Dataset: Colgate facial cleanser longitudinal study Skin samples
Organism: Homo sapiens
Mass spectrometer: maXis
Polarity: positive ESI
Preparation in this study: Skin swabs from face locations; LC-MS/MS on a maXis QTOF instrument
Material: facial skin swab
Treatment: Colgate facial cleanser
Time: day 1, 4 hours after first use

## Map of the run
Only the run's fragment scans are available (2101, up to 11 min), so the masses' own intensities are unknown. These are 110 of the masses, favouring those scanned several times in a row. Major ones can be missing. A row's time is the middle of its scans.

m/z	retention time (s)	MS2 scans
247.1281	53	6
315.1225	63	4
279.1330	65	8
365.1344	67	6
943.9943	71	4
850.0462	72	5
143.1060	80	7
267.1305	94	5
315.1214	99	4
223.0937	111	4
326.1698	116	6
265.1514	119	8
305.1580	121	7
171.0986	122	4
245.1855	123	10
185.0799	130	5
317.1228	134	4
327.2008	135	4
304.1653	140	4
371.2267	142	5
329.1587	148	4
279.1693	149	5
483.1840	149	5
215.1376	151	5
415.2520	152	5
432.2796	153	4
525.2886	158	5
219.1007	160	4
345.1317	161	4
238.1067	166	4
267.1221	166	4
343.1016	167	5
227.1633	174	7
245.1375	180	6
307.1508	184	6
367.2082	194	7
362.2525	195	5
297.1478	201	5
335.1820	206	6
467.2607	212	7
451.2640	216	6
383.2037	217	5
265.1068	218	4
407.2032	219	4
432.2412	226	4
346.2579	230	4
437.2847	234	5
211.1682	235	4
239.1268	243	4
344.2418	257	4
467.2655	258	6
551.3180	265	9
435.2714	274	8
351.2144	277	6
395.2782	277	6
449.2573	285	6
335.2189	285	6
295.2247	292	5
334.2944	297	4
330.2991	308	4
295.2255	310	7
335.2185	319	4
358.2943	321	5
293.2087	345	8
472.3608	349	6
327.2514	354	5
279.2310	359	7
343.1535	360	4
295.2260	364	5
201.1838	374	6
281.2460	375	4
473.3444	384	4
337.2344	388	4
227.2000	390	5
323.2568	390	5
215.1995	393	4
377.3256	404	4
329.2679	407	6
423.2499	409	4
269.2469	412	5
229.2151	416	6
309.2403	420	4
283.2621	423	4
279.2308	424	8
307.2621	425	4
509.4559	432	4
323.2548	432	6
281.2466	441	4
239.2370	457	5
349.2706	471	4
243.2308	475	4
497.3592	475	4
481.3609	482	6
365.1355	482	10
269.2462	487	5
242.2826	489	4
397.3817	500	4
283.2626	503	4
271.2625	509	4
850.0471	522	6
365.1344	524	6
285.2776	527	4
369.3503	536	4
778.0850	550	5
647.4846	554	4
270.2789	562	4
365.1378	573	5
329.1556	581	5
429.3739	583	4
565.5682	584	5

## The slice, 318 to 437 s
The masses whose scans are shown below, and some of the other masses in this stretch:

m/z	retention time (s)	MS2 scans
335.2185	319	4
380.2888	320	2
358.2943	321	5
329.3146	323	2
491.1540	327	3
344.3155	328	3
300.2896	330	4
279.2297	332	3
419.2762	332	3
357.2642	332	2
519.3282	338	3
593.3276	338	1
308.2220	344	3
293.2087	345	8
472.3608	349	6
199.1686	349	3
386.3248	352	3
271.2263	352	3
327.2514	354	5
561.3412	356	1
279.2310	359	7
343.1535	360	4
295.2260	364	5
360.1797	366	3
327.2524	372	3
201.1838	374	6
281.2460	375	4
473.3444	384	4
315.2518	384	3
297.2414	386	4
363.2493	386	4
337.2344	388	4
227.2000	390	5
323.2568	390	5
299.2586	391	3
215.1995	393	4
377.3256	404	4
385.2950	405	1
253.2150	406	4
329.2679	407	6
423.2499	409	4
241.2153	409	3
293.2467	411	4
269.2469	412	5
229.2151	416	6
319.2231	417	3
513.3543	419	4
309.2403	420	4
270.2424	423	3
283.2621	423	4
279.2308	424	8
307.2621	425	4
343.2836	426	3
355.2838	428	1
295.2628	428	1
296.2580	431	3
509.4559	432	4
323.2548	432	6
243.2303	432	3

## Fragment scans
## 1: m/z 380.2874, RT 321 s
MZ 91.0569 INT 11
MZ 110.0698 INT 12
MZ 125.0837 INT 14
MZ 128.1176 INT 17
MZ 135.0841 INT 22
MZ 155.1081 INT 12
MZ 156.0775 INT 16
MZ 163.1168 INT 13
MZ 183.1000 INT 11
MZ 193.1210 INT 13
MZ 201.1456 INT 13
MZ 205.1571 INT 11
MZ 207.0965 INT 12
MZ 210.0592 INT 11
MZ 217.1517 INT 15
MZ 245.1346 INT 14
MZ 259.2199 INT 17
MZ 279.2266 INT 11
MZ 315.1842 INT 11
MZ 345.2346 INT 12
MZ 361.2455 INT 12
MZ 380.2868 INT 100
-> Tentative composition C21H38N3O3+. A better scan would help confirm this.

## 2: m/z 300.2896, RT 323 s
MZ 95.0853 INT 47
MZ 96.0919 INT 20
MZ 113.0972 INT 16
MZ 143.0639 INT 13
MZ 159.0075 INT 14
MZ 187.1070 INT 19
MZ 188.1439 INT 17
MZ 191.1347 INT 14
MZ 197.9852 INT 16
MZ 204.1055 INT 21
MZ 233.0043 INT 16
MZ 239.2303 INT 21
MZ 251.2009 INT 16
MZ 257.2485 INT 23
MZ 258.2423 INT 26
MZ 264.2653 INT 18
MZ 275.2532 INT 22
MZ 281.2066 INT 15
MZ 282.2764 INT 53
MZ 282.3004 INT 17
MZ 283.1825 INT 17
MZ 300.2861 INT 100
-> Ion C18H38NO2+, likely [M+H]+ of C18H37NO2; structure open.

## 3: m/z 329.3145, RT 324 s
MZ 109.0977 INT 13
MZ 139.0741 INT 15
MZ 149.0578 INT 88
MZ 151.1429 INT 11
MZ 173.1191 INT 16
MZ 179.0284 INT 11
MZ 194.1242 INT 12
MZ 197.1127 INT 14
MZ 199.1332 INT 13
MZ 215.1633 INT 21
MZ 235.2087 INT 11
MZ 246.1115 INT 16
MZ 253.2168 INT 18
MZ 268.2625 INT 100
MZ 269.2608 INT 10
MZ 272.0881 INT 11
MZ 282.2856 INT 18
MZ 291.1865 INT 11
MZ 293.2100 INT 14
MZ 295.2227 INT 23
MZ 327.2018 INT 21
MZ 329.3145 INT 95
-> Ion formula C19H41N2O2+; adduct and structure open. A better scan would help confirm this. Much of the strong signal is not assigned to this ion.

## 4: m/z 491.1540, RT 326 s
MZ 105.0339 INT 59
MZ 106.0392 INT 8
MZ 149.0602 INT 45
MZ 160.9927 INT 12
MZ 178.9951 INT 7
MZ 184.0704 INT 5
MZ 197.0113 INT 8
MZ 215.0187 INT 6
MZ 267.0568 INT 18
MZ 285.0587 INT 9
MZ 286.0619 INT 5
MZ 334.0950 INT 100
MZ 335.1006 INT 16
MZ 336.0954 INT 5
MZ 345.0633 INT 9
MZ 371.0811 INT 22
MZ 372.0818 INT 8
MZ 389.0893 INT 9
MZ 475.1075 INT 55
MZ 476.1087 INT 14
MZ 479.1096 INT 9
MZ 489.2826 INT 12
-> Tentative composition C24H27O11+. A better scan would help confirm this. Much of the strong signal is not assigned to this ion.

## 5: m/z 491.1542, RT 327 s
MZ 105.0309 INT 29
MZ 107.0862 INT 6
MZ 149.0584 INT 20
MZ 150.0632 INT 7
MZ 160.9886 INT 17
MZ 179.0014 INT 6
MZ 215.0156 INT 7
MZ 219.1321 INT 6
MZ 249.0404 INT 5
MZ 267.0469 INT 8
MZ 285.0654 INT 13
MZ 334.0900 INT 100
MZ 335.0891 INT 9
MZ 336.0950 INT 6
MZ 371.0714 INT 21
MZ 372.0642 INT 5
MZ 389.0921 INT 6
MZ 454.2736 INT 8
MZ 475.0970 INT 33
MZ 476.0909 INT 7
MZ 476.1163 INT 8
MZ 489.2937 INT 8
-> Tentative composition C24H27O11+. A better scan would help confirm this.
Peak assignments:
m/z 371.0714 C19H15O8+
m/z 267.0469 C12H11O7+
m/z 149.0584 C9H9O2+
m/z 107.0862 C8H11+

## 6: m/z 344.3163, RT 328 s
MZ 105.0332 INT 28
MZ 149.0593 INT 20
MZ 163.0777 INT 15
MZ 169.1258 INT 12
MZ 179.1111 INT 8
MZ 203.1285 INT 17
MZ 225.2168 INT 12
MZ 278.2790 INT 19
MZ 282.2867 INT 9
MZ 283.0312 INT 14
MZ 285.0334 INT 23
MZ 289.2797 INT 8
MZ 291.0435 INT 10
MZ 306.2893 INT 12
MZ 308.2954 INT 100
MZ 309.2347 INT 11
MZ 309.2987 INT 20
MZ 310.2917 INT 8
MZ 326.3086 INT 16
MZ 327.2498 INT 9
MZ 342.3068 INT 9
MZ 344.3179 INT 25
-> Ion formula C20H42NO3+; adduct and structure open.

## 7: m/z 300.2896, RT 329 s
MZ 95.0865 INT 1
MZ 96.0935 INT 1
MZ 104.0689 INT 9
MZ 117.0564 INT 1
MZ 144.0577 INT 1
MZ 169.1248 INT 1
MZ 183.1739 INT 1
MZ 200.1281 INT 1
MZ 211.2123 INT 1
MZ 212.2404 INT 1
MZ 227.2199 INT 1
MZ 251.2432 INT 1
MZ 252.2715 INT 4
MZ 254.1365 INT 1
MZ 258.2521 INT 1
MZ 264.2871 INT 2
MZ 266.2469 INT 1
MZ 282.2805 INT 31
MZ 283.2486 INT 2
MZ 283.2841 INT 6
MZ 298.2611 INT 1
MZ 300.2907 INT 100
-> Ion C18H38NO2+, likely [M+H]+ of C18H37NO2; structure open.

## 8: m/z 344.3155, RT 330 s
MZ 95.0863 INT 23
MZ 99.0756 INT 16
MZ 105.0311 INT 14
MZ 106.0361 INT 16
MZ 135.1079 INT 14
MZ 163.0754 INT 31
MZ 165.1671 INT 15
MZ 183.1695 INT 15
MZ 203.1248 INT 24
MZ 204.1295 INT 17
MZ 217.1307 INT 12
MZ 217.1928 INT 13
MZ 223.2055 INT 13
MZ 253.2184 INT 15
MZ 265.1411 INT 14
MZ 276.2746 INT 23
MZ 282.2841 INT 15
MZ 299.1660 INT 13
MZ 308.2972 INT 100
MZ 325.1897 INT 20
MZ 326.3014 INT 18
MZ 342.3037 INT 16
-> Tentative composition C20H42NO3+. Much of the strong signal is not assigned to this ion.

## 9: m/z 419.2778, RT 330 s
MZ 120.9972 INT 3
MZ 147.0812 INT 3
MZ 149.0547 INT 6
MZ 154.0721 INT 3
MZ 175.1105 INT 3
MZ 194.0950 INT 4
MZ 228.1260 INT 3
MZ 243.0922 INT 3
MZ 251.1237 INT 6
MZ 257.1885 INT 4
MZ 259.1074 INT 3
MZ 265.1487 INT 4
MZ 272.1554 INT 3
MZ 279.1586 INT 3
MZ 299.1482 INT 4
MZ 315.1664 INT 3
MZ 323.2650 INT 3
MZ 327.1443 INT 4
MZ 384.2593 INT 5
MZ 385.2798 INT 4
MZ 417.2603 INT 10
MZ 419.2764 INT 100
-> Tentative composition C25H39O5+. A better scan would help confirm this.

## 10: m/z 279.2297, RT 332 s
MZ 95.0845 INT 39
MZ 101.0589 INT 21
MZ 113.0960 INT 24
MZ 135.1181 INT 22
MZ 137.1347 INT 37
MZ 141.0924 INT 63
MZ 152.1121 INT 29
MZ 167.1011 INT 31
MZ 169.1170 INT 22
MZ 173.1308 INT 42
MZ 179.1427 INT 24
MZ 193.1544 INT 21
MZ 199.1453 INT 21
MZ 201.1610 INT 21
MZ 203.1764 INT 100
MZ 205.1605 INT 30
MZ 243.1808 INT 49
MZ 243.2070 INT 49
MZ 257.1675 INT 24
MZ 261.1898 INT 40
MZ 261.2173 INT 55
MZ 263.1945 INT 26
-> Tentative composition C18H31O2+. Much of the strong signal is not assigned to this ion.

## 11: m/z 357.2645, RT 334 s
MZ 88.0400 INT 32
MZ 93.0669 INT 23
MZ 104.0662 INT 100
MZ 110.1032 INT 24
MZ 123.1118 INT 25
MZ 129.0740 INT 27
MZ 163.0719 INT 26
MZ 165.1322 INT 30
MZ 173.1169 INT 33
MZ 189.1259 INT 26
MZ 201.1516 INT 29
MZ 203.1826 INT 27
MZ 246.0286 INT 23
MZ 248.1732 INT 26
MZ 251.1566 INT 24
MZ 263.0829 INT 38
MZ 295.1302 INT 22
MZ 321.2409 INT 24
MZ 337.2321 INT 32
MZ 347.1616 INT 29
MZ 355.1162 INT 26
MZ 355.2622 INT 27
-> Tentative composition C20H37O5+. A better scan would help confirm this. Much of the strong signal is not assigned to this ion.

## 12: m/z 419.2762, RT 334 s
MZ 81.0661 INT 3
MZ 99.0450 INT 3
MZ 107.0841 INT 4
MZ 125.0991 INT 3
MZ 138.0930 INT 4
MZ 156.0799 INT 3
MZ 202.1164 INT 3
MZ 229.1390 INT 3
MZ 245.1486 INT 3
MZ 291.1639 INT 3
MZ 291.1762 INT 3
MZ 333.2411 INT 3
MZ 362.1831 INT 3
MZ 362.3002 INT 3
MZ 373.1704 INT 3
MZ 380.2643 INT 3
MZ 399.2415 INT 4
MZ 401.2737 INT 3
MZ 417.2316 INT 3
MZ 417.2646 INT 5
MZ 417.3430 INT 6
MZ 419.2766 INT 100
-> Tentative composition C25H39O5+. A better scan would help confirm this.

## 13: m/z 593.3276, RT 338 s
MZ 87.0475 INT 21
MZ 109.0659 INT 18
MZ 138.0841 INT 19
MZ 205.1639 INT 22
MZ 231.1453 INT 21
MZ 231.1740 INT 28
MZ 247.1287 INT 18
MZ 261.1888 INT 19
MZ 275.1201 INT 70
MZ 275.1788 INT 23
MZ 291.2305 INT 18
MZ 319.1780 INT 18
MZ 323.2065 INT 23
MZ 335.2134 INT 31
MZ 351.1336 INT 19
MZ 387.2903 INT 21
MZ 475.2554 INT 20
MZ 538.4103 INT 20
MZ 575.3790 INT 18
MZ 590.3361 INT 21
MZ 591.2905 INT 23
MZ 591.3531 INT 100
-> No annotation.

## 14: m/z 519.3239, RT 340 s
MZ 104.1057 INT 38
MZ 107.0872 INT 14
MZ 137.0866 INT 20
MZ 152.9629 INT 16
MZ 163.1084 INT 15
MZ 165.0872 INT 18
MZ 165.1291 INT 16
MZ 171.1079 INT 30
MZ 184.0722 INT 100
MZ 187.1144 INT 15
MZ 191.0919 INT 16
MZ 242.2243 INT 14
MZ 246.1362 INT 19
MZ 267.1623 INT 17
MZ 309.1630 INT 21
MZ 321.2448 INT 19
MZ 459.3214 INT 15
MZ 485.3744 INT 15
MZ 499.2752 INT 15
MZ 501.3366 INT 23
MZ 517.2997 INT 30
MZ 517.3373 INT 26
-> Small ions: 104.1057 C5H14NO+.

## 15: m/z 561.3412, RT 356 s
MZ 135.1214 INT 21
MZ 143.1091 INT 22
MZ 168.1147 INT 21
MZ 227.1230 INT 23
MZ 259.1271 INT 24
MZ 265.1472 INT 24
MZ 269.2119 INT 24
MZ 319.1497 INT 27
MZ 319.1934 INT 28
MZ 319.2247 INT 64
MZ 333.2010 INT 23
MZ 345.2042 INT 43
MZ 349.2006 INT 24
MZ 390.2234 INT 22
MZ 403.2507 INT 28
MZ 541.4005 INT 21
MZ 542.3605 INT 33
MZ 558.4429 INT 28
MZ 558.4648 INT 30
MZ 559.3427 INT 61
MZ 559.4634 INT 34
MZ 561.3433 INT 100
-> Tentative composition C32H49O8+. Much of the strong signal is not assigned to this ion.

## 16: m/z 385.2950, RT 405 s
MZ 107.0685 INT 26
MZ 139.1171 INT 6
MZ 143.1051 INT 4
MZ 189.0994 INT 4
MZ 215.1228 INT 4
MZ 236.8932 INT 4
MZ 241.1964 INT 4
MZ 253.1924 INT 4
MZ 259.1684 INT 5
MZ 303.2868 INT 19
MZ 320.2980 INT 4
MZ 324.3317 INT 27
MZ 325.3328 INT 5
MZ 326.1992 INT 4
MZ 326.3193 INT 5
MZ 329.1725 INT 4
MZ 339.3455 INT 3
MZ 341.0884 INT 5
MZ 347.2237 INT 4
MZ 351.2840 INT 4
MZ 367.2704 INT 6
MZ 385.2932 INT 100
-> Tentative composition C20H42NaO5+. Another ion of the same compound would help confirm this.

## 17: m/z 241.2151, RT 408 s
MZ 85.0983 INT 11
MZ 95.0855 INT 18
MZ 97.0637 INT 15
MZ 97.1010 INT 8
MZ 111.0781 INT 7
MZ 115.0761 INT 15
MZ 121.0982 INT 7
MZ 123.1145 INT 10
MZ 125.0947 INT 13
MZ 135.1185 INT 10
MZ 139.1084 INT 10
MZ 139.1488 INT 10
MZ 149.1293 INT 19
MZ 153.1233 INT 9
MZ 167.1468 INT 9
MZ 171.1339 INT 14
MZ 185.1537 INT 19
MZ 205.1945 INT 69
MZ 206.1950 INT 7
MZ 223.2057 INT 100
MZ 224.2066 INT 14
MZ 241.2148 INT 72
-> Ion C15H29O2+, likely [M+H]+ of C15H28O2; structure open.
Peak assignments:
m/z 241.2148 C15H29O2+ precursor
m/z 223.2057 C15H27O+
m/z 205.1945 C15H25+
m/z 185.1537 C11H21O2+
m/z 125.0947 C8H13O+
m/z 115.0761 C6H11O2+
m/z 97.1010 C7H13+
m/z 97.0637 C6H9O+
m/z 95.0855 C7H11+

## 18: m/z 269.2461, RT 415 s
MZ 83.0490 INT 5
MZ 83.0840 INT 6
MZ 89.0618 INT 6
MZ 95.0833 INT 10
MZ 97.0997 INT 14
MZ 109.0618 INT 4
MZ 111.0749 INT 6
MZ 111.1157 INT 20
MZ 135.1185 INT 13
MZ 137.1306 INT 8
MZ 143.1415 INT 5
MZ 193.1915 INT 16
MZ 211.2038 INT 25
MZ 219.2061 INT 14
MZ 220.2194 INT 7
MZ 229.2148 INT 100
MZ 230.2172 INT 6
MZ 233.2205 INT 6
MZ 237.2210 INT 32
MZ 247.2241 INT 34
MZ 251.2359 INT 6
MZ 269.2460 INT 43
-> Ion formula C17H33O2+; adduct and structure open.
Peak assignments:
m/z 269.2460 C17H33O2+ precursor
m/z 251.2359 C17H31O+
m/z 237.2210 C16H29O+
m/z 229.2148 C14H29O2+
m/z 211.2038 C14H27O+
m/z 143.1415 C9H19O+
m/z 137.1306 C10H17+
m/z 111.1157 C8H15+
m/z 97.0997 C7H13+
m/z 83.0840 C6H11+
m/z 83.0490 C5H7O+

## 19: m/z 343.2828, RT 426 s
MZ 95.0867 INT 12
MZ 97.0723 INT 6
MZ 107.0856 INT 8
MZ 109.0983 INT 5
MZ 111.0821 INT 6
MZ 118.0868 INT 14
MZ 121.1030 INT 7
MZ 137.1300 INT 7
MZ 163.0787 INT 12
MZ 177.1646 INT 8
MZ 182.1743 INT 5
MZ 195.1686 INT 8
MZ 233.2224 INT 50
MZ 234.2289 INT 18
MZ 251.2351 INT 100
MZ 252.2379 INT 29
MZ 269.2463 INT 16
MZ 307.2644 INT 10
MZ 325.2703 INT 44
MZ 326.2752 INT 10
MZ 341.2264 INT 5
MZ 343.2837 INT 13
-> A weak lead: MG 17:1, C20H38O4, [M+H]+. A better scan would help confirm this.
Peak assignments:
m/z 343.2837 C20H39O4+ precursor
m/z 325.2703 C20H37O3+
m/z 269.2463 C17H33O2+
m/z 251.2351 C17H31O+
m/z 107.0856 C8H11+

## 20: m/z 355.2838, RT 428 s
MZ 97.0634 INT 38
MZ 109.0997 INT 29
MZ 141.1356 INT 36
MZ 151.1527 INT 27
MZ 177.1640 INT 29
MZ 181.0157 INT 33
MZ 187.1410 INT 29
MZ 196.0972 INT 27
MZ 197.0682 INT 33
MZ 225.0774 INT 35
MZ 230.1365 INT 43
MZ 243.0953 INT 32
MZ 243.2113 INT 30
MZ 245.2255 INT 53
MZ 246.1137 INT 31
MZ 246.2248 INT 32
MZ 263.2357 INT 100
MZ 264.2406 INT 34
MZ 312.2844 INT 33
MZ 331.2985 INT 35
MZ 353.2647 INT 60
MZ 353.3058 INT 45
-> A weak lead: MG 18:2, C21H38O4, [M+H]+. Much of the strong signal is not assigned to this ion.

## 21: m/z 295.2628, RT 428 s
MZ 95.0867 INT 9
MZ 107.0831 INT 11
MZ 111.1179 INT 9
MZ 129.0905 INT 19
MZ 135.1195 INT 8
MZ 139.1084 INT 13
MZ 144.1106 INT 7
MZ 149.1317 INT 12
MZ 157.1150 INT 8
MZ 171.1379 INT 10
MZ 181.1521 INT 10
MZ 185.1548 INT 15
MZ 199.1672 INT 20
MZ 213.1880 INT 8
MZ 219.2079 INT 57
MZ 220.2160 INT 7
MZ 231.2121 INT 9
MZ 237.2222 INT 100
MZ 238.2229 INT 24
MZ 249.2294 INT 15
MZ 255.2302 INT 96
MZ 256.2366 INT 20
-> Tentative composition C19H35O2+. A better scan would help confirm this.
Peak assignments:
m/z 255.2302 C16H31O2+
m/z 219.2079 C16H27+
m/z 199.1672 C12H23O2+
m/z 171.1379 C10H19O2+
m/z 149.1317 C11H17+
m/z 129.0905 C7H13O2+

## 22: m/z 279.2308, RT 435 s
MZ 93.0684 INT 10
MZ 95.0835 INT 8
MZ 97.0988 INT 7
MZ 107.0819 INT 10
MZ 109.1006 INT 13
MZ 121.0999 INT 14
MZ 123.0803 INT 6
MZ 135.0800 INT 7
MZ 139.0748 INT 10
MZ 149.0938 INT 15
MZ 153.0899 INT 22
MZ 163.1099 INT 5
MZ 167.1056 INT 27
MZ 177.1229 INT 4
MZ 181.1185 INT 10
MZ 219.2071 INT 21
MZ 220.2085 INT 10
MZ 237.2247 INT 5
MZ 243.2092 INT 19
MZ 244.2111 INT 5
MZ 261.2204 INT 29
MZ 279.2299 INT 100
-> Ion formula C18H31O2+; adduct and structure open. Likely class: Fatty Acyls.
Peak assignments:
m/z 279.2299 C18H31O2+ precursor
m/z 261.2204 C18H29O+
m/z 243.2092 C18H27+
m/z 167.1056 C10H15O2+
m/z 163.1099 C11H15O+
m/z 153.0899 C9H13O2+
m/z 139.0748 C8H11O2+
m/z 135.0800 C9H11O+
m/z 123.0803 C8H11O+
m/z 121.0999 C9H13+
m/z 109.1006 C8H13+
m/z 93.0684 C7H9+

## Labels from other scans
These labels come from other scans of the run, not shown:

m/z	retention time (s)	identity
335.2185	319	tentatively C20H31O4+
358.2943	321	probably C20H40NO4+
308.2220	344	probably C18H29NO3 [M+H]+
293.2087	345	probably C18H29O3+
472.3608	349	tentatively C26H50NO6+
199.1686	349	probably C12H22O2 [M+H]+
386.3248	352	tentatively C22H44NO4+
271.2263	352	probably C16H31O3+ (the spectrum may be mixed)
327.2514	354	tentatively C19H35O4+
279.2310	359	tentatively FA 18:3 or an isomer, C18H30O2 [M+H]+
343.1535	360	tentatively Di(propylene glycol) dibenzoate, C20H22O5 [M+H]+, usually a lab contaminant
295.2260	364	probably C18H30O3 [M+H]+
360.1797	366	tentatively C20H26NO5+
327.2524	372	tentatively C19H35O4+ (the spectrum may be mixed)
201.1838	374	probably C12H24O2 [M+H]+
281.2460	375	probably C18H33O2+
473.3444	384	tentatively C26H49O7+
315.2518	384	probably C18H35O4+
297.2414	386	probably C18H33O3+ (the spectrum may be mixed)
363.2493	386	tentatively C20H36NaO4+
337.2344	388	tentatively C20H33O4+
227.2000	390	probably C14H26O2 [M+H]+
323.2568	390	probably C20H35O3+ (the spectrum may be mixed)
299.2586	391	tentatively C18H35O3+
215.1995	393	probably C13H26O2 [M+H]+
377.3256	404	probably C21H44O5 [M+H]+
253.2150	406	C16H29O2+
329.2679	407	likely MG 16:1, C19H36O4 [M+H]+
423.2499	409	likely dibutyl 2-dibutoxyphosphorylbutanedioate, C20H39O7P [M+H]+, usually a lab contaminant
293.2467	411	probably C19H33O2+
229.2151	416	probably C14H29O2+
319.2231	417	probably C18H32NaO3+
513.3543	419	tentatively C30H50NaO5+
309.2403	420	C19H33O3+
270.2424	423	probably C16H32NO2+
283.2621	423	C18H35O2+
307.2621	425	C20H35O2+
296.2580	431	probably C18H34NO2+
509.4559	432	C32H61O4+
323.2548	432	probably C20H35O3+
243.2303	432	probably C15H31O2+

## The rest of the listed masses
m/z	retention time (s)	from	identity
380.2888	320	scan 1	tentatively C21H38N3O3+
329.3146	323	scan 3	probably C19H41N2O2+ (the spectrum may be mixed)
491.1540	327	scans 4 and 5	tentatively C24H27O11+ (the spectrum may be mixed)
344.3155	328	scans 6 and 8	probably C20H42NO3+
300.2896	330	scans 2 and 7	probably C18H37NO2 [M+H]+
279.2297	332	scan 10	tentatively C18H31O2+ (the spectrum may be mixed)
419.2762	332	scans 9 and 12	tentatively C25H39O5+
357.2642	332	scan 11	tentatively C20H37O5+ (the spectrum may be mixed)
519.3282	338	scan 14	unknown
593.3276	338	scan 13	unknown
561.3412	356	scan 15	tentatively C32H49O8+ (the spectrum may be mixed)
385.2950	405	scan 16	tentatively C20H42NaO5+
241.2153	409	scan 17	probably C15H28O2 [M+H]+
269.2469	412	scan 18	C17H33O2+
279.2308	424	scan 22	C18H31O2+
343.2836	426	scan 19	tentatively MG 17:1, C20H38O4 [M+H]+
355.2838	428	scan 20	tentatively MG 18:2, C21H38O4 [M+H]+ (the spectrum may be mixed)
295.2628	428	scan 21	tentatively C19H35O2+